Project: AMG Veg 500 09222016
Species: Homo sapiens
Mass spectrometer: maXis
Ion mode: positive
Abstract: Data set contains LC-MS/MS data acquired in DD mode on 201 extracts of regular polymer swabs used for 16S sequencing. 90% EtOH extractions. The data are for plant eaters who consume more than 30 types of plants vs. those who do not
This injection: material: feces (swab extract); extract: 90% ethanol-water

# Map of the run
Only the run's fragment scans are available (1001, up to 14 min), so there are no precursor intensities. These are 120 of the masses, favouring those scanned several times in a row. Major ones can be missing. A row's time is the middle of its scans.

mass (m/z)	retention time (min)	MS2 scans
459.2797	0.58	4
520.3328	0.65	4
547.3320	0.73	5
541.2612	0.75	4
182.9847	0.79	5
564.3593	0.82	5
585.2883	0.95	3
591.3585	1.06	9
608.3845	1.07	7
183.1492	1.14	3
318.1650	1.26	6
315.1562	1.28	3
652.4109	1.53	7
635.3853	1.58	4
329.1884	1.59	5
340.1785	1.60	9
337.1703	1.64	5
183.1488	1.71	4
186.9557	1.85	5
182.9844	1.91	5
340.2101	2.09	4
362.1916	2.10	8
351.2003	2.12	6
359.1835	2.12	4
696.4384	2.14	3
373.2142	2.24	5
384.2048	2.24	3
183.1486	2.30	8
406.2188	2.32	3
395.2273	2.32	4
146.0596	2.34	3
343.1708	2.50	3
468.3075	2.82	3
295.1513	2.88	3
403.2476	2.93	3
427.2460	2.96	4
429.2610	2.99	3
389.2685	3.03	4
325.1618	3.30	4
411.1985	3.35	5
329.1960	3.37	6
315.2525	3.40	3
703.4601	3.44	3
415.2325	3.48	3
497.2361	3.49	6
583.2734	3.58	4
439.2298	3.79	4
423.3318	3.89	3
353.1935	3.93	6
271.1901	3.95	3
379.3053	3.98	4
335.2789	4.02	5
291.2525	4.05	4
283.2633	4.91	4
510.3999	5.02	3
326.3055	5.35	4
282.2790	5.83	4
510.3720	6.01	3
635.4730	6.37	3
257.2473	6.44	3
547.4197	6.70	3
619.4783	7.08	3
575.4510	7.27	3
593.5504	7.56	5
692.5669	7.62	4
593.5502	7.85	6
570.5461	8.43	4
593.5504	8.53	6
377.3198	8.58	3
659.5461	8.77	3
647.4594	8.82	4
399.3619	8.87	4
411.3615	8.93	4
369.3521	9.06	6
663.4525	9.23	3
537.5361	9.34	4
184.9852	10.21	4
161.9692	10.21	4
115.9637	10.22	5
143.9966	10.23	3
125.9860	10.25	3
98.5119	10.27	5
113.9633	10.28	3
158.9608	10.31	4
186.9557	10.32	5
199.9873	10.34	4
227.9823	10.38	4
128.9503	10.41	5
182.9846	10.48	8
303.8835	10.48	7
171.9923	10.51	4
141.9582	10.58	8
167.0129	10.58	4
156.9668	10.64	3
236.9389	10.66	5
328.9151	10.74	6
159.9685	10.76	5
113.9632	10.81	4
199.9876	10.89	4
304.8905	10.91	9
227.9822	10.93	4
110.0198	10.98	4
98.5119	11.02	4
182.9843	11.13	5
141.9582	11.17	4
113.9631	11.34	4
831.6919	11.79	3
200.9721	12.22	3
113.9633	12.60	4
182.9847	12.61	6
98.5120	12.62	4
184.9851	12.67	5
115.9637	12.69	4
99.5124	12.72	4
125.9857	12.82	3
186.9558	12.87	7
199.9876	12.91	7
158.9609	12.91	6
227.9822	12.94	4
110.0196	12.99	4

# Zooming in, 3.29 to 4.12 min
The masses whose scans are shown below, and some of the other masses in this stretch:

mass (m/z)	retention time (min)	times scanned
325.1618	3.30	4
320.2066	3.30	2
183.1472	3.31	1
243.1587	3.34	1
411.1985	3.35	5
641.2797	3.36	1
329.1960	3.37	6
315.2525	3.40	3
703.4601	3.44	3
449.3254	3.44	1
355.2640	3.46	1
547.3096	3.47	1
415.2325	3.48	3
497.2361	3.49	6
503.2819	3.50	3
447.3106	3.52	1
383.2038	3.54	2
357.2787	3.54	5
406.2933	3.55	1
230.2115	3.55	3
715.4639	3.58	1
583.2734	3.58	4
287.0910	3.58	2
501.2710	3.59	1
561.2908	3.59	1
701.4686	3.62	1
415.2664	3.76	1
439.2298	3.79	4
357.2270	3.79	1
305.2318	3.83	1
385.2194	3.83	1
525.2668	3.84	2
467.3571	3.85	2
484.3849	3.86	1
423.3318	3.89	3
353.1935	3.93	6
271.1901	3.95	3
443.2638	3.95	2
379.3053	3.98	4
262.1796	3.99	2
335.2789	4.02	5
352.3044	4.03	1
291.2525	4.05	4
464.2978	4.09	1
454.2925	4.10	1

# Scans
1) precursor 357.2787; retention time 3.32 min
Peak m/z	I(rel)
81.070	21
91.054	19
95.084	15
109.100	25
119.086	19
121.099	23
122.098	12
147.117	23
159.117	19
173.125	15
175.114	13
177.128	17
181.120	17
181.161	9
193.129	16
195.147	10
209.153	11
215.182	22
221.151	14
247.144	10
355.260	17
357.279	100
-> Tentative composition C24H37O2+.

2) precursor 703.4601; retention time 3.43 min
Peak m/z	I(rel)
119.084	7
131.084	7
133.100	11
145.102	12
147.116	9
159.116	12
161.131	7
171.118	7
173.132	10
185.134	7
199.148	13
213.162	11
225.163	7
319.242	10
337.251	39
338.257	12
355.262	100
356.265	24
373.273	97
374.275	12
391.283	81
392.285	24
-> Small ions: 173.132 C13H17+, 159.116 C12H15+, 147.116 C11H15+, 133.100 C10H13+.

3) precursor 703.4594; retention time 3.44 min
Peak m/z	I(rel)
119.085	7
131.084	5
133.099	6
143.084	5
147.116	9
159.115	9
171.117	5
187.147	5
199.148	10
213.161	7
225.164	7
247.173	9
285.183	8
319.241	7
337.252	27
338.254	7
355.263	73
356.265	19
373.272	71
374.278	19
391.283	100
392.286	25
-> Small ions: 147.116 C11H15+, 119.085 C9H11+.

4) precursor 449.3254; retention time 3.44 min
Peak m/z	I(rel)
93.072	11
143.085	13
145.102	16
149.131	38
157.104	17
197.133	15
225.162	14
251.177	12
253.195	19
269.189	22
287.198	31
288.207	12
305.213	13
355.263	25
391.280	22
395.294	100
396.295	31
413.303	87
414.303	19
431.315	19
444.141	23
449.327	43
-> Ion formula C27H45O5+; adduct and structure open. Class: Steroids and steroid derivatives.
Assigned peaks:
143.085 = C11H11+
145.102 = C11H13+
225.162 = C17H21+
288.207 = C19H28O2+•
355.263 = C24H35O2+
395.294 = C27H39O2+ (loss of 3 H2O)
413.303 = C27H41O3+ (loss of 2 H2O)
431.315 = C27H43O4+ (loss of H2O)
449.327 = C27H45O5+ precursor

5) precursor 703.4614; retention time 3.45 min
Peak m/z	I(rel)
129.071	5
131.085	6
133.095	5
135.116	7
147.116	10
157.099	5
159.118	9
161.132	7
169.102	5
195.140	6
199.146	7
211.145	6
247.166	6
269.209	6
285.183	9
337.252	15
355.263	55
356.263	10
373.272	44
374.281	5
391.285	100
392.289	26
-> Small ions: 161.132 C12H17+, 147.116 C11H15+, 135.116 C10H15+, 131.085 C10H11+.

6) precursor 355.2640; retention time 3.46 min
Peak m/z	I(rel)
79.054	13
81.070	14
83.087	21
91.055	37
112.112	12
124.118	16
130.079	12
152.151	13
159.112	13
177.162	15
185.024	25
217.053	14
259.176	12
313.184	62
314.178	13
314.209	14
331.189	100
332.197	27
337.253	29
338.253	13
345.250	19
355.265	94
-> Precursor loses H2O to 337.253. Small ions: 112.112 C7H14N+, 81.070 C6H9+, 79.054 C6H7+.

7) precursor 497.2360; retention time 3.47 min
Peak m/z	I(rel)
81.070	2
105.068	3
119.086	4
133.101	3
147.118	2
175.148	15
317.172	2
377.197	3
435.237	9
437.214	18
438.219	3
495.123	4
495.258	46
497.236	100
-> Precursor loses C2H4O2 to 437.214. Small ions: 133.101 C10H13+, 119.086 C9H11+.

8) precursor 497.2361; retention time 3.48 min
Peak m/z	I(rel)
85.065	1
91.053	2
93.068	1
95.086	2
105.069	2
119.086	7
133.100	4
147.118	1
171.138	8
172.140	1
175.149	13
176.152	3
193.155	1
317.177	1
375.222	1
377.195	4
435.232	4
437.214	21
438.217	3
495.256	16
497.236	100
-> Tentative composition C23H38NaO10+.
Assigned peaks:
85.065 = C5H9O+
91.053 = C7H7+
105.069 = C8H9+
119.086 = C9H11+
133.100 = C10H13+
171.138 = C10H19O2+
175.149 = C13H19+
377.195 = C21H29O6+
435.232 = C22H36NaO7+ (loss of CH2O3)
437.214 = C21H34NaO8+ (loss of C2H4O2)
497.236 = C23H38NaO10+ precursor

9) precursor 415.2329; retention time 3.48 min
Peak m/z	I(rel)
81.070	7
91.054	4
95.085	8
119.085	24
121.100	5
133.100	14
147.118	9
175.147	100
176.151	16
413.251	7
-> Likely formula C21H34O8 ([M+H]+, ion C21H35O8+).
Chance of each structure for C21H34O8 [M+H]+:
CC(=O)OC(C)C=CC1=C(C)CC(OC2OC(CO)C(O)C(O)C2O)CC1(C)C (in silico) (11%)
other (89%)
Assigned peaks:
81.070 = C6H9+
91.054 = C7H7+
95.085 = C7H11+
119.085 = C9H11+
121.100 = C9H13+
133.100 = C10H13+
175.147 = C13H19+

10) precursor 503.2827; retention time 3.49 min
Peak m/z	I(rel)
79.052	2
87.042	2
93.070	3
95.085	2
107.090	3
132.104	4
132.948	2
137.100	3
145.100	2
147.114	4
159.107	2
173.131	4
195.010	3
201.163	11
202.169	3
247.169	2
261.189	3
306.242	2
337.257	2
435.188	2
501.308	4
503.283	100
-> Small ions: 173.131 C13H17+, 145.100 C11H13+, 95.085 C7H11+, 93.070 C7H9+.

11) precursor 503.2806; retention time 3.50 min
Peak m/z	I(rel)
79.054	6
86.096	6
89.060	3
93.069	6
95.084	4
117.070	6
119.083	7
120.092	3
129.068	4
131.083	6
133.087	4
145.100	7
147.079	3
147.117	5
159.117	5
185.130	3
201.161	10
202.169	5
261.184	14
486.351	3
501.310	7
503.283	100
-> Small ions: 159.117 C12H15+, 145.100 C11H13+, 117.070 C9H9+, 93.069 C7H9+, 86.096 C5H12N+, 79.054 C6H7+. Commonly read as 86.096 (leucine or isoleucine immonium), though other structures fit.

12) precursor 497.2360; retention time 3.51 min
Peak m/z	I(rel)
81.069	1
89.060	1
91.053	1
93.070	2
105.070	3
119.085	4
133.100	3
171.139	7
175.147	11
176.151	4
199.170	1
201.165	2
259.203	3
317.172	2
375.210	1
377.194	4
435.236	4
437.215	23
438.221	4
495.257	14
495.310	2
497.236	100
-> Tentative composition C23H38NaO10+.
Assigned peaks:
81.069 = C6H9+
89.060 = C4H9O2+
91.053 = C7H7+
93.070 = C7H9+
105.070 = C8H9+
119.085 = C9H11+
133.100 = C10H13+
175.147 = C13H19+
259.203 = C16H28NaO+
317.172 = C17H26NaO4+
377.194 = C21H29O6+
497.236 = C23H38NaO10+ precursor

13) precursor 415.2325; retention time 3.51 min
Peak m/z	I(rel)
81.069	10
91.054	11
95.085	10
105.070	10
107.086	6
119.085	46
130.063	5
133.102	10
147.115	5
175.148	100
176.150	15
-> Likely formula C21H34O8 ([M+H]+, ion C21H35O8+).
Chance of each structure for C21H34O8 [M+H]+:
CC(=O)OC(C)C=CC1=C(C)CC(OC2OC(CO)C(O)C(O)C2O)CC1(C)C (in silico) (11%)
other (89%)
Assigned peaks:
81.069 = C6H9+
91.054 = C7H7+
95.085 = C7H11+
105.070 = C8H9+
107.086 = C8H11+
119.085 = C9H11+
133.102 = C10H13+
175.148 = C13H19+

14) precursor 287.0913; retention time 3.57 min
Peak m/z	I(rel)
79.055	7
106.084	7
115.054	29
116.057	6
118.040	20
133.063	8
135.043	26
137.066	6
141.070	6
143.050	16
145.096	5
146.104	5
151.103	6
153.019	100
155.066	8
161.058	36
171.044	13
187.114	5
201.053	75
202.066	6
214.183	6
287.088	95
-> Small ions: 141.070 C11H9+, 118.040 C6H4N3+, 115.054 C9H7+.

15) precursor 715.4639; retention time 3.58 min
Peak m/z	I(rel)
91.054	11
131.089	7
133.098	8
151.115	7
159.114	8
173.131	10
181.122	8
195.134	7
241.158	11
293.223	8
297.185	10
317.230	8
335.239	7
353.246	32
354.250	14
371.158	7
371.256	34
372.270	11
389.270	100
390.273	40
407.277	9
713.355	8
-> Small ions: 173.131 C13H17+, 91.054 C7H7+.

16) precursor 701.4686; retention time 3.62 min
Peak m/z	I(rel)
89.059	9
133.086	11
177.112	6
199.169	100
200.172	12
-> Ion formula C34H69O14+; adduct and structure open. Class: Fatty Acyls.
Assigned peaks:
89.059 = C4H9O2+
133.086 = C6H13O3+
177.112 = C8H17O4+
199.169 = C12H23O2+

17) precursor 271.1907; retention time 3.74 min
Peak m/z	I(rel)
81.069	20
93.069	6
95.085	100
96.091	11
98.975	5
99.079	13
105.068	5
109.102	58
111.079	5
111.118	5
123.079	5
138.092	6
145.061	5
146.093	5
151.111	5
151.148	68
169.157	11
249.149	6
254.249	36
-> Likely formula C15H26O4 ([M+H]+, ion C15H27O4+). A better scan would help confirm this.
Assigned peaks:
81.069 = C6H9+
93.069 = C7H9+
95.085 = C7H11+
109.102 = C8H13+
151.111 = C10H15O+
151.148 = C11H19+
169.157 = C11H21O+

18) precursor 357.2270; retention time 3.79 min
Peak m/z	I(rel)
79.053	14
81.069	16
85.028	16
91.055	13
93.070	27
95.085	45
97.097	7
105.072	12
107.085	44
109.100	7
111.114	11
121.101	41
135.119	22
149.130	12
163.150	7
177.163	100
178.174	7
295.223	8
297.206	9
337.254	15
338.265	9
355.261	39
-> Likely formula C19H32O6 ([M+H]+, ion C19H33O6+).
Assigned peaks:
79.053 = C6H7+
81.069 = C6H9+
85.028 = C4H5O2+
93.070 = C7H9+
95.085 = C7H11+
107.085 = C8H11+
109.100 = C8H13+
121.101 = C9H13+
177.163 = C13H21+
297.206 = C17H29O4+ (loss of C2H4O2)

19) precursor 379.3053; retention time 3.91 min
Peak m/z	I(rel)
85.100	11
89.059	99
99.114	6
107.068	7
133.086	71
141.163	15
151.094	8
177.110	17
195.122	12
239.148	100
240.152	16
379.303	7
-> Likely formula C20H42O6 ([M+H]+, ion C20H43O6+). Class: Organooxygen compounds.
Chance of each structure for C20H42O6 [M+H]+:
2-[2-[2-[2-(2-decoxyethoxy)ethoxy]ethoxy]ethoxy]ethanol, CCCCCCCCCCOCCOCCOCCOCCOCCO (43%)
CCCCCCCCC(C)OCCOCCOCCOCCOCCO (17%)
CCCCCCC(C)CCOCCOCCOCCOCCOCCO (4%)
other (36%)
Assigned peaks:
85.100 = C6H13+
89.059 = C4H9O2+
133.086 = C6H13O3+
141.163 = C10H21+
195.122 = C8H19O5+
239.148 = C10H23O6+
379.303 = C20H43O6+ precursor

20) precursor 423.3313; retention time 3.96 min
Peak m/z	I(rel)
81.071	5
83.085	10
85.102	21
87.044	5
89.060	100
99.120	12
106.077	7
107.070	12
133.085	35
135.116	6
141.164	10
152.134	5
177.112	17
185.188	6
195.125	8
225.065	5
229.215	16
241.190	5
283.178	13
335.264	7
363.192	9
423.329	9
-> Likely formula C22H46O7 ([M+H]+, ion C22H47O7+). A better scan would help confirm this.
Chance of each structure for C22H46O7 [M+H]+:
CCCCCCCCCCOCCOCCOCCOCCOCCOCCO (28%)
OCCCCCCCCCCCCOCCOCCOCCOCCOCCO (4%)
other (68%)
Assigned peaks:
83.085 = C6H11+
87.044 = C4H7O2+
89.060 = C4H9O2+
107.070 = C4H11O3+
133.085 = C6H13O3+
135.116 = C10H15+
141.164 = C10H21+
177.112 = C8H17O4+
229.215 = C14H29O2+
423.329 = C22H47O7+ precursor

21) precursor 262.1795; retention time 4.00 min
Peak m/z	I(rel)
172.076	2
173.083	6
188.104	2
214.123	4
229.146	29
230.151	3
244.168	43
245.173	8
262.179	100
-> Likely formula C16H23NO2 ([M+H]+, ion C16H24NO2+).
Assigned peaks:
173.083 = C11H11NO+•
229.146 = C15H19NO+•
244.168 = C16H22NO+ (loss of H2O)
262.179 = C16H24NO2+ precursor

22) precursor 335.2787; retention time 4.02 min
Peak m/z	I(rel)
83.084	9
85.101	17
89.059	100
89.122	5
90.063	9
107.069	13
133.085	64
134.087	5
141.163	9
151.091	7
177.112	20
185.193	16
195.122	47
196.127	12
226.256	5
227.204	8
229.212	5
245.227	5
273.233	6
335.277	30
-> Likely formula C18H38O5 ([M+H]+, ion C18H39O5+). A better scan would help confirm this.
Chance of each structure for C18H38O5 [M+H]+:
2-[2-[2-(2-decoxyethoxy)ethoxy]ethoxy]ethanol, CCCCCCCCCCOCCOCCOCCOCCO (32%)
2-[2-[2-[2-(6-methylnonoxy)ethoxy]ethoxy]ethoxy]ethanol, CCCC(C)CCCCCOCCOCCOCCOCCO (4%)
2-[2-[2-[2-(4-methylnonoxy)ethoxy]ethoxy]ethoxy]ethanol, CCCCCC(C)CCCOCCOCCOCCOCCO (4%)
2-[2-[2-[2-(3-methylnonoxy)ethoxy]ethoxy]ethoxy]ethanol, CCCCCCC(C)CCOCCOCCOCCOCCO (4%)
2-[2-[2-[2-(2-methylnonoxy)ethoxy]ethoxy]ethoxy]ethanol, CCCCCCCC(C)COCCOCCOCCOCCO (3%)
other (53%)
Assigned peaks:
85.101 = C6H13+
141.163 = C10H21+
195.122 = C8H19O5+
335.277 = C18H39O5+ precursor

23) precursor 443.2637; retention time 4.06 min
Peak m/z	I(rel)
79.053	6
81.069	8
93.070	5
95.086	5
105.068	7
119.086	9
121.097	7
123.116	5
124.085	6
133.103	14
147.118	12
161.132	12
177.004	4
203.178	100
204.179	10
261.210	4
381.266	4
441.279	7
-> Tentative composition C23H39O8+. A better scan would help confirm this.
Assigned peaks:
79.053 = C6H7+
93.070 = C7H9+
95.086 = C7H11+
119.086 = C9H11+
123.116 = C9H15+
161.132 = C12H17+
203.178 = C15H23+

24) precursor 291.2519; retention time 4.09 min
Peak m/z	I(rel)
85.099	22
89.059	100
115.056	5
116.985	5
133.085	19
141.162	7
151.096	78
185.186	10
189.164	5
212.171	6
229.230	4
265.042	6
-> Likely formula C16H34O4 ([M+H]+, ion C16H35O4+). A better scan would help confirm this.
Assigned peaks:
141.162 = C10H21+
151.096 = C6H15O4+
189.164 = C14H21+

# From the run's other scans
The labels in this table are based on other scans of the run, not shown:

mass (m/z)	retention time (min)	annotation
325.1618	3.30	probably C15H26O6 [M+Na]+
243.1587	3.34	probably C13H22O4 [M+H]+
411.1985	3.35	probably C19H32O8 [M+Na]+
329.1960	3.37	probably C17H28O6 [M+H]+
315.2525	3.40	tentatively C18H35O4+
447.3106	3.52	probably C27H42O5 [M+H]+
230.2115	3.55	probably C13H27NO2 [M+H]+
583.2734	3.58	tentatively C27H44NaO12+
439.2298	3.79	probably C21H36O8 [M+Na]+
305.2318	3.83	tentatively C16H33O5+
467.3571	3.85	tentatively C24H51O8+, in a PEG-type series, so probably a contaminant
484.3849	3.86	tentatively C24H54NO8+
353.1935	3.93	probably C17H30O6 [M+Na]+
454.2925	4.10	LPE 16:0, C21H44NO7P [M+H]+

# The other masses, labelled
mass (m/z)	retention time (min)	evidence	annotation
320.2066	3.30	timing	probably [M+NH4]+ of the molecule that gives 325.1618 (C15H26O6)
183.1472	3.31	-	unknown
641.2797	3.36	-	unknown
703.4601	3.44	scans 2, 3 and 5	unknown
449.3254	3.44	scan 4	C27H45O5+
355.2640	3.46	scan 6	unknown
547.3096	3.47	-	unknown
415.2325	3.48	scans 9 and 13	probably C21H34O8 [M+H]+
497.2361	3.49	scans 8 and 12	tentatively C23H38NaO10+
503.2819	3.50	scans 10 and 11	unknown
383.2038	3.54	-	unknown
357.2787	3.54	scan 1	tentatively C24H37O2+
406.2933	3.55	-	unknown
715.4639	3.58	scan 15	unknown
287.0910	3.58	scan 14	unknown
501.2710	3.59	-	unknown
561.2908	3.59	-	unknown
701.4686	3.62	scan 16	C34H69O14+
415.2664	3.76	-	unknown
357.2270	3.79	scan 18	probably C19H32O6 [M+H]+
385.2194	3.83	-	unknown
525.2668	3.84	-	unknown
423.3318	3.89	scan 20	probably C22H46O7 [M+H]+, in a PEG-type series, so probably a contaminant
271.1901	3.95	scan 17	probably C15H26O4 [M+H]+
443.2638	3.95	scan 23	tentatively C23H39O8+
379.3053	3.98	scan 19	probably C20H42O6 [M+H]+, in a PEG-type series, so probably a contaminant
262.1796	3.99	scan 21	probably C16H23NO2 [M+H]+
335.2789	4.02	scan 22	probably C18H38O5 [M+H]+, in a PEG-type series, so probably a contaminant
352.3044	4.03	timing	probably [M+NH4]+ of the molecule that gives 335.2789 (C18H38O5), in a PEG-type series, so probably a contaminant
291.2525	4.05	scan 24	probably C16H34O4 [M+H]+, in a PEG-type series, so probably a contaminant
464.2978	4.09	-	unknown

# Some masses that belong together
- At 3.30 min, 2 masses probably come from one molecule, C15H26O6: 325.1618 [M+Na]+ and 320.2066 [M+NH4]+.
- At 4.02 min, 2 masses probably come from one molecule, C18H38O5, in a PEG-type series, so probably a contaminant: 335.2789 [M+H]+ and 352.3044 [M+NH4]+.